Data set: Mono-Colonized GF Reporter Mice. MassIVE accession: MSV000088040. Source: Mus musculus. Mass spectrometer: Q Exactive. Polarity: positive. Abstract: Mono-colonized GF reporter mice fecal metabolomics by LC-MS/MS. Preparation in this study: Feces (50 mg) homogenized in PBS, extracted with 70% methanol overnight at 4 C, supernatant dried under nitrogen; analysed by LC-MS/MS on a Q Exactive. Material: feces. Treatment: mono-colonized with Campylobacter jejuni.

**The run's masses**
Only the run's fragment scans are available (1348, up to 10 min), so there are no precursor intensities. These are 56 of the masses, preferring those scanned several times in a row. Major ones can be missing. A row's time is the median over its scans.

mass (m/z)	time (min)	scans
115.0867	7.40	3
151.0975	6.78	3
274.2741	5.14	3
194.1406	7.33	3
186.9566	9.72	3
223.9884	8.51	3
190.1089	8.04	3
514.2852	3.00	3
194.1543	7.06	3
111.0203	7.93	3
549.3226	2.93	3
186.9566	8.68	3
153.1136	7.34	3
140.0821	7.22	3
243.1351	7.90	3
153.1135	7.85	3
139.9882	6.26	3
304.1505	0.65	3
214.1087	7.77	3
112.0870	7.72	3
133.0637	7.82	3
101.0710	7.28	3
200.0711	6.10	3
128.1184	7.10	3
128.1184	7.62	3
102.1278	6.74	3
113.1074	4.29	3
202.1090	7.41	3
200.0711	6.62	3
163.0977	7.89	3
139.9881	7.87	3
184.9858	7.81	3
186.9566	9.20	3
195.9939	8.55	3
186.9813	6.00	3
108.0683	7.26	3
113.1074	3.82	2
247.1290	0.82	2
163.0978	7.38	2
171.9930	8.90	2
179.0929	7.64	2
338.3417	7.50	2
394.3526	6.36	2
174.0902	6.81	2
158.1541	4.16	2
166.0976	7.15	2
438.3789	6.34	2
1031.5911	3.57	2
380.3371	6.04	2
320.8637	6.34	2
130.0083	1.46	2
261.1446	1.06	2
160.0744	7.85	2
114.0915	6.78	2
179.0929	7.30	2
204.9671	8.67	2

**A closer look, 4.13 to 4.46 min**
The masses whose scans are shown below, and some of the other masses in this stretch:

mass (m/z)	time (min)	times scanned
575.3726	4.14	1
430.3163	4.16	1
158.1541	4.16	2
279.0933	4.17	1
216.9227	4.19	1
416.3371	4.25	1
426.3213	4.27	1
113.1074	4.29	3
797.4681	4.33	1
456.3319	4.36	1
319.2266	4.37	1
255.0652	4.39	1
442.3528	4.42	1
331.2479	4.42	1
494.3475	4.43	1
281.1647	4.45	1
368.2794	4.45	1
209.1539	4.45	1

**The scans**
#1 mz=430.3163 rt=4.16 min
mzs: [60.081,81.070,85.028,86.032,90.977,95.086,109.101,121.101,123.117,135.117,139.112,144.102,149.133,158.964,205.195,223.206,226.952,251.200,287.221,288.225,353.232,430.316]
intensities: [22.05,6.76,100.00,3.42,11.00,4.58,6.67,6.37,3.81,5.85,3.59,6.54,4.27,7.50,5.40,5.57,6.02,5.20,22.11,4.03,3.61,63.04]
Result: Lipid: CAR 16:1;O2 (C23H43NO6, [M+H]+).
Annotated peaks:
  430.316 = C23H44NO6+ precursor
  287.221 = C16H31O4+ (C7H13NO2 lost)
  251.200 = C16H27O2+ (C7H17NO4 lost)
  223.206 = C15H27O+
  205.195 = C15H25+
  149.133 = C11H17+
  144.102 = C7H14NO2+
  135.117 = C10H15+
  121.101 = C9H13+
  109.101 = C8H13+
  95.086 = C7H11+
  85.028 = C4H5O2+
  81.070 = C6H9+
  60.081 = C3H10N+

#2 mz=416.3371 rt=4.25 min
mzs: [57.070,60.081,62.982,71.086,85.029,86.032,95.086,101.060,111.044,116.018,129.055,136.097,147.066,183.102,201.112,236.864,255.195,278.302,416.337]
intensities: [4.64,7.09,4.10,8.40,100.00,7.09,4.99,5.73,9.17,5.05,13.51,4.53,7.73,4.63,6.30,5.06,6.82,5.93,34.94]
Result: [M+H]+ of CAR 16:0;O, C23H45NO5 (rule-based lipid annotation). Only the carbons, unsaturation and extra oxygens of the chain are known.
Annotated peaks:
  416.337 = C23H46NO5+ precursor
  255.195 = C15H27O3+ (C8H19NO2 lost)
  201.112 = C10H17O4+
  183.102 = C10H15O3+
  147.066 = C6H11O4+
  136.097 = C5H14NO3+
  129.055 = C6H9O3+
  111.044 = C6H7O2+
  101.060 = C5H9O2+
  95.086 = C7H11+
  85.029 = C4H5O2+
  71.086 = C5H11+
  60.081 = C3H10N+
  57.070 = C4H9+

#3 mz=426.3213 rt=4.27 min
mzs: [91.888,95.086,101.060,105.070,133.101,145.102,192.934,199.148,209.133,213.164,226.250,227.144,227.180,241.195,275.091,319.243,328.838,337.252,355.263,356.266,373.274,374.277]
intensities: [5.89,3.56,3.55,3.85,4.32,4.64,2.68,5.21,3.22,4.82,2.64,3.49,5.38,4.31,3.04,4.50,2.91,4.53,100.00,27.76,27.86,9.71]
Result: [M+NH4]+ of C24H40O5. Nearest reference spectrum cholic acid, C1CC2(C)C(CC1O)CC(O)C1C2CC(O)C2(C)C(C(C)CCC(=O)O)CCC12; the fit is partial, so an isomer is as likely. Compound class: Lipids and lipid-like molecules > Steroids and steroid derivatives.
Annotated peaks:
  373.274 = C24H37O3+ (2 H2O + NH3 lost)
  355.263 = C24H35O2+
  337.252 = C24H33O+
  227.180 = C17H23+
  227.144 = C16H19O+
  213.164 = C16H21+
  209.133 = C16H17+
  199.148 = C15H19+
  145.102 = C11H13+
  133.101 = C10H13+
  105.070 = C8H9+
  101.060 = C5H9O2+
  95.086 = C7H11+

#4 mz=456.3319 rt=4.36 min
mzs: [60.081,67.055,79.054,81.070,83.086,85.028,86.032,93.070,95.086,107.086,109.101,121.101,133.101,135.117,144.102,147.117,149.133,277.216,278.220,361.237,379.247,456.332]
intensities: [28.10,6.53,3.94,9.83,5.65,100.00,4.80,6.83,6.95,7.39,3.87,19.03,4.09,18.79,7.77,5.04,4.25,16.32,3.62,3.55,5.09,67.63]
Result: Level 3: CAR 18:2;O2 | C25H45NO6 | [M+H]+. The places of the oxygens and of any double bond are not determined.
Annotated peaks:
  456.332 = C25H46NO6+ precursor
  379.247 = C22H35O5+
  277.216 = C18H29O2+ (C7H17NO4 lost)
  149.133 = C11H17+
  147.117 = C11H15+
  144.102 = C7H14NO2+
  135.117 = C10H15+
  133.101 = C10H13+
  121.101 = C9H13+
  107.086 = C8H11+
  95.086 = C7H11+
  93.070 = C7H9+
  85.028 = C4H5O2+
  83.086 = C6H11+
  81.070 = C6H9+
  67.055 = C5H7+
  60.081 = C3H10N+

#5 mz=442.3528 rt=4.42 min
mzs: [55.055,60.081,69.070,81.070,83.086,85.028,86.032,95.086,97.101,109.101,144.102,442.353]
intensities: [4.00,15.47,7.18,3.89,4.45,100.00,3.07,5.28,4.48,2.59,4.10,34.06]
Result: acylcarnitine; CAR 18:1;O; C25H47NO5; [M+H]+.
Annotated peaks:
  442.353 = C25H48NO5+ precursor
  144.102 = C7H14NO2+
  97.101 = C7H13+
  95.086 = C7H11+
  85.028 = C4H5O2+
  83.086 = C6H11+
  69.070 = C5H9+
  60.081 = C3H10N+

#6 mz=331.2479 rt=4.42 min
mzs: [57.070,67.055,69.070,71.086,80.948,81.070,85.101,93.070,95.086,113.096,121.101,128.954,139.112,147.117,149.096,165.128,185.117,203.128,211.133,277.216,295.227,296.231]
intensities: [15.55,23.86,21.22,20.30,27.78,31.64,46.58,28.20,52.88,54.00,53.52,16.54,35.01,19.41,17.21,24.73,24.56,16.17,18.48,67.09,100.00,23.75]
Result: Level 3: related to FA 18:1;O2, with +O (+15.9949 Da). 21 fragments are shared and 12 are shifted. Likely C18H34O5, observed as [M+H]+. Treat the relationship as a lead only.
Annotated peaks:
  295.227 = C18H31O3+ (2 H2O lost)
  277.216 = C18H29O2+ (3 H2O lost)
  203.128 = C10H19O4+ (C8H16O lost)
  165.128 = C11H17O+
  149.096 = C10H13O+
  147.117 = C11H15+
  139.112 = C9H15O+ (C9H20O4 lost)
  121.101 = C9H13+
  113.096 = C7H13O+
  95.086 = C7H11+
  93.070 = C7H9+
  85.101 = C6H13+
  81.070 = C6H9+
  71.086 = C5H11+
  69.070 = C5H9+
  67.055 = C5H7+
  57.070 = C4H9+

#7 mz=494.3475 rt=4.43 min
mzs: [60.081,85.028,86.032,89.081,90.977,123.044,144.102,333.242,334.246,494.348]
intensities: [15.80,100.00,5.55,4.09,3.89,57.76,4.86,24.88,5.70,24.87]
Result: Lipid: CAR 21:4;O2 (C28H47NO6, [M+H]+).
Annotated peaks:
  494.348 = C28H48NO6+ precursor
  333.242 = C21H33O3+ (C7H15NO3 lost)
  144.102 = C7H14NO2+
  123.044 = C7H7O2+
  85.028 = C4H5O2+
  60.081 = C3H10N+

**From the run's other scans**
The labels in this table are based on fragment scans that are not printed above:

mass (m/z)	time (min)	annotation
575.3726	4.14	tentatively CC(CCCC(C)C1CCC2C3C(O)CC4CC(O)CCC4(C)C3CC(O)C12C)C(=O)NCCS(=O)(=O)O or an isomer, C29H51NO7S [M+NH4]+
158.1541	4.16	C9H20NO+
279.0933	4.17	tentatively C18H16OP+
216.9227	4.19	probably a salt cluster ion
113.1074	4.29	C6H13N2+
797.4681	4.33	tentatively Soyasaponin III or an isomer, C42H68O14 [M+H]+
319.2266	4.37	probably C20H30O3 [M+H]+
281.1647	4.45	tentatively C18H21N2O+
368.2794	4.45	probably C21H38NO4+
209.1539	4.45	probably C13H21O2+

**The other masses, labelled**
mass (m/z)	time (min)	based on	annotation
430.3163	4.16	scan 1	CAR 16:1;O2, C23H43NO6 [M+H]+
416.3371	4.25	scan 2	CAR 16:0;O, C23H45NO5 [M+H]+
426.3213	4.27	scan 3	tentatively cholic acid or an isomer, C24H40O5 [M+NH4]+
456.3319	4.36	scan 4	CAR 18:2;O2, C25H45NO6 [M+H]+
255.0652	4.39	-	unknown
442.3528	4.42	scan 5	CAR 18:1;O, C25H47NO5 [M+H]+
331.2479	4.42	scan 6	probably C18H34O5 [M+H]+
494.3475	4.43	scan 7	CAR 21:4;O2, C28H47NO6 [M+H]+